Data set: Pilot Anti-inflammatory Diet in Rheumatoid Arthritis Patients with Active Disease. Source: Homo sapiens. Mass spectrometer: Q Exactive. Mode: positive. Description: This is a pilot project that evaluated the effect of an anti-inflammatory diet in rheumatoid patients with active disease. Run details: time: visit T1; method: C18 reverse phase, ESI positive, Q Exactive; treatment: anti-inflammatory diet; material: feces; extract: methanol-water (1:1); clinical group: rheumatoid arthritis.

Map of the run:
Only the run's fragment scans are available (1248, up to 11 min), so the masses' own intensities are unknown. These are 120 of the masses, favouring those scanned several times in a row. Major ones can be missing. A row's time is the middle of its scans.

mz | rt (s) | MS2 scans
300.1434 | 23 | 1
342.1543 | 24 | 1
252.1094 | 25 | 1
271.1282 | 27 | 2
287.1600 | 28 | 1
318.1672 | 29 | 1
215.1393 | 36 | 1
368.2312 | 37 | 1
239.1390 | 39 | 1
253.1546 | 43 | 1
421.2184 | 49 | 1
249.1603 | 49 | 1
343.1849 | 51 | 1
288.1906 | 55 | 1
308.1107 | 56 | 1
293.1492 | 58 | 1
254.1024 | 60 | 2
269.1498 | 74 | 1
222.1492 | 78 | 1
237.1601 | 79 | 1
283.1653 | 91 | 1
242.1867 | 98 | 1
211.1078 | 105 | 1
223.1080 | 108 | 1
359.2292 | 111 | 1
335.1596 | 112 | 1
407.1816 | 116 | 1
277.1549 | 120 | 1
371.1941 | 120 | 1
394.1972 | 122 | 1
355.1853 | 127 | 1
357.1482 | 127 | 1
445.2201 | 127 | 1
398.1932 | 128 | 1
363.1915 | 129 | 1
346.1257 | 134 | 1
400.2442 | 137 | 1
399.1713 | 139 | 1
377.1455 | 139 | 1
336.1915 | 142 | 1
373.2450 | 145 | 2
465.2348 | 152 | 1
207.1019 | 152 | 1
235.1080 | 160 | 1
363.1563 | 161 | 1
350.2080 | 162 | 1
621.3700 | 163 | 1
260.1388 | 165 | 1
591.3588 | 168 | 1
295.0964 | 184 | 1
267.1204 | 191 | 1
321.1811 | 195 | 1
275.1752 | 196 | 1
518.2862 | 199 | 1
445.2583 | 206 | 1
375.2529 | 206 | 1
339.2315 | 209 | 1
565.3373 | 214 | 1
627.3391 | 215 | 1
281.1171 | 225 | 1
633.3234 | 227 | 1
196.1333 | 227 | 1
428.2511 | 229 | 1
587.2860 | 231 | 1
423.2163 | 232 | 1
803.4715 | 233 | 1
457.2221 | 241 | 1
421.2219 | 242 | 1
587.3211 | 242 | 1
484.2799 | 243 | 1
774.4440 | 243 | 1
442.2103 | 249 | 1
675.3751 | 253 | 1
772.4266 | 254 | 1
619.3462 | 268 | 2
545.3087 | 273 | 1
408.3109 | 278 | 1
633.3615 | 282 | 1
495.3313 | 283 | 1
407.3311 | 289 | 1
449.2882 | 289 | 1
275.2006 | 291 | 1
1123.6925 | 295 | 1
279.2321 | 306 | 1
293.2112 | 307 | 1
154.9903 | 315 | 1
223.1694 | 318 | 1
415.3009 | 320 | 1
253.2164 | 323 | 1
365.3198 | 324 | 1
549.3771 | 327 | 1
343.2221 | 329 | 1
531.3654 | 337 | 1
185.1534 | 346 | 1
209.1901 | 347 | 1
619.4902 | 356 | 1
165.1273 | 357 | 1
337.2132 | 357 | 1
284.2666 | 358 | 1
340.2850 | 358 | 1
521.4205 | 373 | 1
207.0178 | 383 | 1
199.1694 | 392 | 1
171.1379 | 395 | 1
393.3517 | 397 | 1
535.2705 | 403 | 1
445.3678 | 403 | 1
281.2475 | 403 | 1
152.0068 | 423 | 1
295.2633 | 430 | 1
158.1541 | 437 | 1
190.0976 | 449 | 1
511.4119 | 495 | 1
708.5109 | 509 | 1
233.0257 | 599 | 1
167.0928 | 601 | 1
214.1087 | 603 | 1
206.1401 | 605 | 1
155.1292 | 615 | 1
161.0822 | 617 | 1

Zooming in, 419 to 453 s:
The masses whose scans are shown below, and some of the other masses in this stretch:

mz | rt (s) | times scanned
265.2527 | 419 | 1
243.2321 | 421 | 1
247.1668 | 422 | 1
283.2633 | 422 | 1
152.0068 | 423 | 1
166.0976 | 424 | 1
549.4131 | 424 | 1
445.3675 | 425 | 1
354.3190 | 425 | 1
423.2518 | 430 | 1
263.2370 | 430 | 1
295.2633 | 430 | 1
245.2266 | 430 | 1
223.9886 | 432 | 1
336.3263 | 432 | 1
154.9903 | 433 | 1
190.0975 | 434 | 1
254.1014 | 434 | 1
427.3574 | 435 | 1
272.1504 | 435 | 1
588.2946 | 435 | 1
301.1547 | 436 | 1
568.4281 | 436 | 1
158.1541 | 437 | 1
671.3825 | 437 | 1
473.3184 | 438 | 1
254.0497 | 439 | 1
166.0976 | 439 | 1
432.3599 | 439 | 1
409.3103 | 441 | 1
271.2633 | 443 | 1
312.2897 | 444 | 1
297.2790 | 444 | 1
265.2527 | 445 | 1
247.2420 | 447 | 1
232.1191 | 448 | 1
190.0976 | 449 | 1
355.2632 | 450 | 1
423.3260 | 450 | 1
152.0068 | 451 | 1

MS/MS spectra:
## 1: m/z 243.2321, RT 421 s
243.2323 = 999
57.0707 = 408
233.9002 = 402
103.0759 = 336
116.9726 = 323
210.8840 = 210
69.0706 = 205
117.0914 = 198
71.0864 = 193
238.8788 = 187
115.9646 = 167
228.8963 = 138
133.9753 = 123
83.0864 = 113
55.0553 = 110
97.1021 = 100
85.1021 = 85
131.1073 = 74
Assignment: Ion C15H31O2+, likely [M+H]+ of C15H30O2; structure open. Estimated probability 0.99.
Peak formulas, by exact mass:
55.0553 = C4H7+
57.0707 = C4H9+
69.0706 = C5H9+
71.0864 = C5H11+
83.0864 = C6H11+
85.1021 = C6H13+
97.1021 = C7H13+
103.0759 = C5H11O2+
117.0914 = C6H13O2+
131.1073 = C7H15O2+
243.2323 = C15H31O2+ (precursor)
Structure candidates for C15H30O2 [M+H]+, most likely first:
0.06 Methyl tetradecanoate, CCCCCCCCCCCCCC(=O)OC
0.03 Methyl 2,4,8-trimethylundecanoate, CCCC(C)CCCC(C)CC(C)C(=O)OC
0.91 something else

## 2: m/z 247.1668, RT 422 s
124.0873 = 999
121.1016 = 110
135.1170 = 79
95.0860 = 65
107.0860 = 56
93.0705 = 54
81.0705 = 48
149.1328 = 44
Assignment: Ion formula C12H19N6+; adduct and structure open. Estimated probability 0.98.
Peak formulas, by exact mass:
81.0705 = C6H9+
93.0705 = C7H9+
95.0860 = C7H11+
107.0860 = C8H11+
124.0873 = C6H10N3+

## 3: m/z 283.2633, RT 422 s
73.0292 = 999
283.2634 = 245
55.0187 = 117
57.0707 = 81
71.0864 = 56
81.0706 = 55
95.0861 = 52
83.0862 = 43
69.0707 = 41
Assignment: Ion C18H35O2+, likely [M+H]+ of C18H34O2; structure open. Estimated probability 0.86. Class: Fatty Acyls.
Peak formulas, by exact mass:
55.0187 = C3H3O+
57.0707 = C4H9+
69.0707 = C5H9+
71.0864 = C5H11+
73.0292 = C3H5O2+
81.0706 = C6H9+
83.0862 = C6H11+
95.0861 = C7H11+
283.2634 = C18H35O2+ (precursor)

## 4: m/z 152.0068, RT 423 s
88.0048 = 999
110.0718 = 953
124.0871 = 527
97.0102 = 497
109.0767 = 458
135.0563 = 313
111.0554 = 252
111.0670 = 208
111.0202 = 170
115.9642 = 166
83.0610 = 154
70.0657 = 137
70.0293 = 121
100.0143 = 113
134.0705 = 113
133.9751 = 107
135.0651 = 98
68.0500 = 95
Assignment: Tentative composition C3H3N3NaO3+. This ion alone may not settle the call. Some main peaks are unassigned, so the spectrum may be mixed.

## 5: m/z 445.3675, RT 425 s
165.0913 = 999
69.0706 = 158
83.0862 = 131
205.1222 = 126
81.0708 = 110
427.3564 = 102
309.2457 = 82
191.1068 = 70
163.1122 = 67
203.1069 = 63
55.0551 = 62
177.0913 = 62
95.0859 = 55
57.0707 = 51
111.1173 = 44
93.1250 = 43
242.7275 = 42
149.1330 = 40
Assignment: Ion formula C29H49O3+; adduct and structure open. Estimated probability 1.00. Class: Prenol lipids.
Peak formulas, by exact mass:
55.0551 = C4H7+
57.0707 = C4H9+
69.0706 = C5H9+
81.0708 = C6H9+
83.0862 = C6H11+
95.0859 = C7H11+
111.1173 = C8H15+
149.1330 = C11H17+
163.1122 = C11H15O+
165.0913 = C10H13O2+
177.0913 = C11H13O2+
191.1068 = C12H15O2+
203.1069 = C13H15O2+
205.1222 = C13H17O2+

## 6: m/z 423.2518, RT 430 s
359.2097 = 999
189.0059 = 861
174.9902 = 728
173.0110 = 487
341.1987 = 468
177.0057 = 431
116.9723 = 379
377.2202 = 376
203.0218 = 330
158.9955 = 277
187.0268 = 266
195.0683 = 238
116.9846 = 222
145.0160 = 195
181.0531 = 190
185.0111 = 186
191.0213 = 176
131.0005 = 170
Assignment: No confident match or formula.

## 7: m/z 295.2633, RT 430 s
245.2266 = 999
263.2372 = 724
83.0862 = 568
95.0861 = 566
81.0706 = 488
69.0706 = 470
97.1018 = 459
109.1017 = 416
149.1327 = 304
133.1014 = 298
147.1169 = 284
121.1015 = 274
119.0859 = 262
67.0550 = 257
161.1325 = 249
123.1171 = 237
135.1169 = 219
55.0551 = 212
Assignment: Ion C19H35O2+, likely [M+H]+ of C19H34O2; structure open. Estimated probability 0.82.
Peak formulas, by exact mass:
55.0551 = C4H7+
67.0550 = C5H7+
69.0706 = C5H9+
81.0706 = C6H9+
83.0862 = C6H11+
95.0861 = C7H11+
97.1018 = C7H13+
109.1017 = C8H13+
119.0859 = C9H11+
121.1015 = C9H13+
123.1171 = C9H15+
133.1014 = C10H13+
135.1169 = C10H15+
147.1169 = C11H15+
149.1327 = C11H17+
161.1325 = C12H17+
245.2266 = C18H29+
263.2372 = C18H31O+ (CH4O lost)

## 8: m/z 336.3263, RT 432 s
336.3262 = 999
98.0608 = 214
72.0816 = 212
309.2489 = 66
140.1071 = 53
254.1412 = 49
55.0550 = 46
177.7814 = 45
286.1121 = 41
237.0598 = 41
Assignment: Ion C22H42NO+, likely [M+H]+ of C22H41NO; structure open. Estimated probability 0.92.
Peak formulas, by exact mass:
55.0550 = C4H7+
72.0816 = C4H10N+
98.0608 = C5H8NO+
140.1071 = C8H14NO+
336.3262 = C22H42NO+ (precursor)

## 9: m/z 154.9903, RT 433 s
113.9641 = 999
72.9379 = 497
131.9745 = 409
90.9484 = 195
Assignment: Likely inorganic or metal-containing ion. Estimated probability 0.80.

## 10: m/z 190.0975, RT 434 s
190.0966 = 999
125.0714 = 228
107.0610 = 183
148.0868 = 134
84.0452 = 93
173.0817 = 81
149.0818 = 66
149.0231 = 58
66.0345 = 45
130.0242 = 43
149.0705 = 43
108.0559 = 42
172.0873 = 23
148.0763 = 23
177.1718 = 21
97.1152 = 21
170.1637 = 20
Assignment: Neutral losses: H2O to 172.0873, C2H2O to 148.0868. By mass alone: 172.0873 C10H10N3+, 125.0714 C6H9N2O+, 108.0559 C5H6N3+, 107.0610 C6H7N2+, 84.0452 C4H6NO+, 66.0345 C4H4N+. Often a marker: 84.0452 (glutamate or glutamine fragment); isomers are possible.

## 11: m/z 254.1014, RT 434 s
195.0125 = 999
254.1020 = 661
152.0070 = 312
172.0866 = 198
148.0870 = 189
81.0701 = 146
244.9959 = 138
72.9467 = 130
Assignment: By mass alone: 148.0870 C8H10N3+, 81.0701 C6H9+.

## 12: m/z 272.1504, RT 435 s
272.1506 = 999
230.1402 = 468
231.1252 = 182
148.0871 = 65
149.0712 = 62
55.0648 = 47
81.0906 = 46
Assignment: Tentative composition C14H18N5O+. A better scan would help confirm this. Estimated probability 0.63.
Peak formulas, by exact mass:
148.0871 = C8H10N3+
149.0712 = C8H9N2O+
230.1402 = C12H16N5+ (C2H2O lost)
231.1252 = C12H15N4O+ (C2H3N lost)
272.1506 = C14H18N5O+ (precursor)

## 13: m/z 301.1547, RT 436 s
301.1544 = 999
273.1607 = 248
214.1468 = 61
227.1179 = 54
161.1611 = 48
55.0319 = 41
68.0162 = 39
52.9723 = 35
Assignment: Ion C17H21N2O3+, likely [M+H]+ of C17H20N2O3; structure open. Estimated probability 0.79.
Peak formulas, by exact mass:
214.1468 = C14H18N2+•
227.1179 = C14H15N2O+ (C3H6O2 lost)
273.1607 = C16H21N2O2+ (CO lost)
301.1544 = C17H21N2O3+ (precursor)

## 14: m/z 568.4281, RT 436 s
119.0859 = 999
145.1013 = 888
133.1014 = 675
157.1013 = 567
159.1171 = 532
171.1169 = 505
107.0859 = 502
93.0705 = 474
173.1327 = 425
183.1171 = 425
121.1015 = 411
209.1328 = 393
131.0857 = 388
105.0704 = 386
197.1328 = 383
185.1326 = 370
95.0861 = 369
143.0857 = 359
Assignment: By mass alone: 173.1327 C13H17+, 171.1169 C13H15+, 159.1171 C12H15+, 157.1013 C12H13+, 145.1013 C11H13+, 143.0857 C11H11+, 133.1014 C10H13+, 131.0857 C10H11+, 121.1015 C9H13+, 119.0859 C9H11+, 107.0859 C8H11+, 105.0704 C8H9+, 95.0861 C7H11+, 93.0705 C7H9+. Ranked ion formulas (unconfirmed): C36H59NO2P+, score 0.22.

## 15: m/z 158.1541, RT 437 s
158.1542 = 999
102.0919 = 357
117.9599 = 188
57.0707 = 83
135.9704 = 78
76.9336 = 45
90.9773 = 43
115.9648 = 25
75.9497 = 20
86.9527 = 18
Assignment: Ion C9H20NO+, likely [M+H]+ of C9H19NO; structure open. Estimated probability 0.89.
Peak formulas, by exact mass:
57.0707 = C4H9+
102.0919 = C5H12NO+ (C4H8 lost)
158.1542 = C9H20NO+ (precursor)

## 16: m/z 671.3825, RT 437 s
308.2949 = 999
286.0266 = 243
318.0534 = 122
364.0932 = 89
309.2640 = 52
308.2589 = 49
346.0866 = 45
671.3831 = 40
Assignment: Ion C38H56ClN2O6+, likely [M+H]+ of C38H55ClN2O6; structure open. Estimated probability 0.73.
Peak formulas, by exact mass:
286.0266 = C15H9ClNO3+
308.2589 = C19H34NO2+
308.2949 = C20H38NO+
318.0534 = C16H13ClNO4+
671.3831 = C38H56ClN2O6+ (precursor)
Structure candidates for C38H55ClN2O6 [M+H]+, most likely first:
0.20 CCCCCCCCC=CCCCCCCCC(=O)NCCOCc1nc(C)c(C(=O)OC)c(-c2ccccc2Cl)c1C(=O)OCC (in silico)
0.80 something else

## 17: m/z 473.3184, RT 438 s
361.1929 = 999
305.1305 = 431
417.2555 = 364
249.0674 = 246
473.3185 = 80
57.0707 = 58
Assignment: Ion C29H46O3P+, likely [M+H]+ of C29H45O3P; structure open. Estimated probability 0.92.
Peak formulas, by exact mass:
57.0707 = C4H9+
305.1305 = C17H22O3P+
361.1929 = C21H30O3P+
417.2555 = C25H38O3P+ (C4H8 lost)
473.3185 = C29H46O3P+ (precursor)
Structure candidates for C29H45O3P [M+H]+, most likely first:
0.25 CC(C)(C)c1ccc(OP(C)(=O)Oc2ccc(C(C)(C)C)cc2C(C)(C)C)c(C(C)(C)C)c1
0.14 bis(2,4-ditert-butylphenyl) methyl phosphite, COP(Oc1ccc(C(C)(C)C)cc1C(C)(C)C)Oc1ccc(C(C)(C)C)cc1C(C)(C)C
0.11 Cc1cc(C(C)(C)C)c(OP(O)Oc2ccc(C(C)(C)C)cc2C(C)(C)C)c(C(C)(C)C)c1
0.50 something else

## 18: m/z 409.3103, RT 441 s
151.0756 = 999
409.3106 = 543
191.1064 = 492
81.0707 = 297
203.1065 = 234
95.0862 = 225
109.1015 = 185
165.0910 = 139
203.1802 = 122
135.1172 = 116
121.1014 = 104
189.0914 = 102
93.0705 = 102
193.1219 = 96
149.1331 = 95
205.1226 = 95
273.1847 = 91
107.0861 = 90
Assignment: Ion formula C28H41O2+; adduct and structure open. Estimated probability 0.99.
Peak formulas, by exact mass:
81.0707 = C6H9+
93.0705 = C7H9+
95.0862 = C7H11+
107.0861 = C8H11+
109.1015 = C8H13+
121.1014 = C9H13+
135.1172 = C10H15+
149.1331 = C11H17+
151.0756 = C9H11O2+
165.0910 = C10H13O2+
189.0914 = C12H13O2+
191.1064 = C12H15O2+
203.1065 = C13H15O2+
203.1802 = C15H23+
205.1226 = C13H17O2+
409.3106 = C28H41O2+ (precursor)
Structure candidates for C28H42O3 [M+H-H2O]+, most likely first:
0.13 13'-Hydroxy-gamma-tocotrienol, CC(=CCCC(C)=CCCC(C)=CCCC1(C)CCc2cc(O)c(C)c(C)c2O1)CO
0.87 something else

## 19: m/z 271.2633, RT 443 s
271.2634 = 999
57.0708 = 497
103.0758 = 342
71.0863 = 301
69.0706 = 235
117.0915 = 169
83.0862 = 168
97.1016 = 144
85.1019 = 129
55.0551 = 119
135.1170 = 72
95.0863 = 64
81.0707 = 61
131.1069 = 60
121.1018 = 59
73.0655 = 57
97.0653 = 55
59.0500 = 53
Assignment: Ion formula C17H35O2+; adduct and structure open. Estimated probability 1.00.
Peak formulas, by exact mass:
55.0551 = C4H7+
57.0708 = C4H9+
59.0500 = C3H7O+
69.0706 = C5H9+
71.0863 = C5H11+
73.0655 = C4H9O+
81.0707 = C6H9+
83.0862 = C6H11+
85.1019 = C6H13+
95.0863 = C7H11+
97.0653 = C6H9O+
97.1016 = C7H13+
103.0758 = C5H11O2+
117.0915 = C6H13O2+
121.1018 = C9H13+
131.1069 = C7H15O2+
135.1170 = C10H15+
271.2634 = C17H35O2+ (precursor)

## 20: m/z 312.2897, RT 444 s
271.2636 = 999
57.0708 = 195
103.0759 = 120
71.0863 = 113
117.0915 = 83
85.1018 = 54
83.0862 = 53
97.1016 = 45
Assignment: Tentative composition C19H38NO2+. Estimated probability 0.75.
Peak formulas, by exact mass:
57.0708 = C4H9+
71.0863 = C5H11+
83.0862 = C6H11+
85.1018 = C6H13+
97.1016 = C7H13+
103.0759 = C5H11O2+
117.0915 = C6H13O2+
271.2636 = C17H35O2+ (C2H3N lost)

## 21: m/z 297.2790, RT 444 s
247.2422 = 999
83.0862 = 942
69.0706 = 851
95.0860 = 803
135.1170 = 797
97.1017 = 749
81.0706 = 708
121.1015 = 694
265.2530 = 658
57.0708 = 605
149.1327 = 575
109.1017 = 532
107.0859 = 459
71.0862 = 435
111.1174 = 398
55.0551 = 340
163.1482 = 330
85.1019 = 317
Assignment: Tentatively the lipid FA 18:1 methyl ester (C19H36O2, [M+H]+). Estimated probability 0.65.
Peak formulas, by exact mass:
55.0551 = C4H7+
57.0708 = C4H9+
69.0706 = C5H9+
71.0862 = C5H11+
81.0706 = C6H9+
83.0862 = C6H11+
85.1019 = C6H13+
95.0860 = C7H11+
97.1017 = C7H13+
107.0859 = C8H11+
109.1017 = C8H13+
111.1174 = C8H15+
121.1015 = C9H13+
135.1170 = C10H15+
149.1327 = C11H17+
163.1482 = C12H19+
247.2422 = C18H31+
265.2530 = C18H33O+ (CH4O lost)

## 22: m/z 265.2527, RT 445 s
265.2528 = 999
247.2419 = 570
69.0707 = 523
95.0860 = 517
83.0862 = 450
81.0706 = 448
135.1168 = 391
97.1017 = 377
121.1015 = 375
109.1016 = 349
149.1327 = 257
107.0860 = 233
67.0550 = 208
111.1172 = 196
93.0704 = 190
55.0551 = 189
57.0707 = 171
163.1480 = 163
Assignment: Ion formula C18H33O+; adduct and structure open. Estimated probability 1.00. Class: Fatty Acyls.
Peak formulas, by exact mass:
55.0551 = C4H7+
57.0707 = C4H9+
67.0550 = C5H7+
69.0707 = C5H9+
81.0706 = C6H9+
83.0862 = C6H11+
93.0704 = C7H9+
95.0860 = C7H11+
97.1017 = C7H13+
107.0860 = C8H11+
109.1016 = C8H13+
111.1172 = C8H15+
121.1015 = C9H13+
135.1168 = C10H15+
149.1327 = C11H17+
163.1480 = C12H19+
247.2419 = C18H31+ (H2O lost)
265.2528 = C18H33O+ (precursor)

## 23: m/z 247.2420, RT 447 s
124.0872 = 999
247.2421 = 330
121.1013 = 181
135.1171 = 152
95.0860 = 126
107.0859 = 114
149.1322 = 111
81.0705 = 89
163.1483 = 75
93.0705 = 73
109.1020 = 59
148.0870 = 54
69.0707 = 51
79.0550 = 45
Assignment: Ion formula C18H31+; adduct and structure open.

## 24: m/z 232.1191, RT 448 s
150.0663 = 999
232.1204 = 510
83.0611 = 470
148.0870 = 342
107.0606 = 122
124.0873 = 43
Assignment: Ion C11H14N5O+, likely [M+H]+ of C11H13N5O; structure open. A better scan would help confirm this. Estimated probability 0.78.
Peak formulas, by exact mass:
83.0611 = C4H7N2+
107.0606 = C6H7N2+
124.0873 = C6H10N3+
148.0870 = C8H10N3+ (C3H4N2O lost)
150.0663 = C7H8N3O+ (C4H6N2 lost)
232.1204 = C11H14N5O+ (precursor)

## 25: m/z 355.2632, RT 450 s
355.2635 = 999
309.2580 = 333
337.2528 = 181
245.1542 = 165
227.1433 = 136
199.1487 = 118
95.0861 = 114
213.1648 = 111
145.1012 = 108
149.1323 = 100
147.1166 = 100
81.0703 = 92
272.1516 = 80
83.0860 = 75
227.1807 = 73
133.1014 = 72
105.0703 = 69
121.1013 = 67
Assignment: Ion formula C24H35O2+; adduct and structure open. Estimated probability 1.00.
Peak formulas, by exact mass:
81.0703 = C6H9+
83.0860 = C6H11+
95.0861 = C7H11+
105.0703 = C8H9+
121.1013 = C9H13+
133.1014 = C10H13+
145.1012 = C11H13+
147.1166 = C11H15+
149.1323 = C11H17+
199.1487 = C15H19+
213.1648 = C16H21+
227.1433 = C16H19O+
227.1807 = C17H23+
245.1542 = C16H21O2+
309.2580 = C23H33+ (CH2O2 lost)
337.2528 = C24H33O+ (H2O lost)
355.2635 = C24H35O2+ (precursor)

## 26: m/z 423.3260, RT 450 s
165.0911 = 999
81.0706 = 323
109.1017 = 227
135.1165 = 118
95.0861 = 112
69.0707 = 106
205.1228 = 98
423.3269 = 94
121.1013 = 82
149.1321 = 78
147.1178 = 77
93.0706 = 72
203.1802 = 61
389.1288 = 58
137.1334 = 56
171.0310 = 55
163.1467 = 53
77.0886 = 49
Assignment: Ion formula C29H43O2+; adduct and structure open. Estimated probability 1.00.
Peak formulas, by exact mass:
69.0707 = C5H9+
81.0706 = C6H9+
93.0706 = C7H9+
95.0861 = C7H11+
109.1017 = C8H13+
121.1013 = C9H13+
135.1165 = C10H15+
137.1334 = C10H17+
147.1178 = C11H15+
149.1321 = C11H17+
165.0911 = C10H13O2+
203.1802 = C15H23+
205.1228 = C13H17O2+
423.3269 = C29H43O2+ (precursor)

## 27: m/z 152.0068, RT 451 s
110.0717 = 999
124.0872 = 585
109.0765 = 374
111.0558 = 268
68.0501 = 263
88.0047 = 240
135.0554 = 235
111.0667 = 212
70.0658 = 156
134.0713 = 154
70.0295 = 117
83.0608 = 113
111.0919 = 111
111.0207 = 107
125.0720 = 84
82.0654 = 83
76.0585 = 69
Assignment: Tentative composition C3H3N3NaO3+. This ion alone may not settle the call.

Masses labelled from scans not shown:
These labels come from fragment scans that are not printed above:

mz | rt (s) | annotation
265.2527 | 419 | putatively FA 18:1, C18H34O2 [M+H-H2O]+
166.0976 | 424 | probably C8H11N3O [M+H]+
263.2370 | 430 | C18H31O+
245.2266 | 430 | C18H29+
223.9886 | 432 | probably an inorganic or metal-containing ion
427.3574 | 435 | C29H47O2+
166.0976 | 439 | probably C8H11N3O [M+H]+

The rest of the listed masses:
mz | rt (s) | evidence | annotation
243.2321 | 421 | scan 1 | probably C15H30O2 [M+H]+
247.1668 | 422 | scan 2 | C12H19N6+
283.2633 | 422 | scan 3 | probably C18H34O2 [M+H]+
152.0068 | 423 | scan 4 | tentatively C3H3N3NaO3+ (the spectrum may be mixed)
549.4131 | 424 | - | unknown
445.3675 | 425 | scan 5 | C29H49O3+
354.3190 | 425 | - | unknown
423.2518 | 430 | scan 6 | unknown
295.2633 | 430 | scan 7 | probably C19H34O2 [M+H]+
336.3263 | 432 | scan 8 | probably C22H41NO [M+H]+
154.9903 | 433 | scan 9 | probably an inorganic or metal-containing ion
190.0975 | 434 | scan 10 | unknown
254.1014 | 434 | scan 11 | unknown
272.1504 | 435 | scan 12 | tentatively C14H18N5O+
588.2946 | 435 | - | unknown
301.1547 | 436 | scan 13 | probably C17H20N2O3 [M+H]+
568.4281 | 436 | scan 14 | unknown
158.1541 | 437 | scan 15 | probably C9H19NO [M+H]+
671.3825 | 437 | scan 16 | probably C38H55ClN2O6 [M+H]+
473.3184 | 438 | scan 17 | probably C29H45O3P [M+H]+
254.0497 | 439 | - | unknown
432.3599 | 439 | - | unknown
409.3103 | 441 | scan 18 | C28H41O2+
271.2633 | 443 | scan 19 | C17H35O2+
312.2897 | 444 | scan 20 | tentatively C19H38NO2+
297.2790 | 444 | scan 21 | tentatively FA 18:1 methyl ester, C19H36O2 [M+H]+
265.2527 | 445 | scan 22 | C18H33O+
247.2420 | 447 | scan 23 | probably C18H31+
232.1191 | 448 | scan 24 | probably C11H13N5O [M+H]+
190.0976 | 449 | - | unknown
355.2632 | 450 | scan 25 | C24H35O2+
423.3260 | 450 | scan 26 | C29H43O2+
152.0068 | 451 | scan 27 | tentatively C3H3N3NaO3+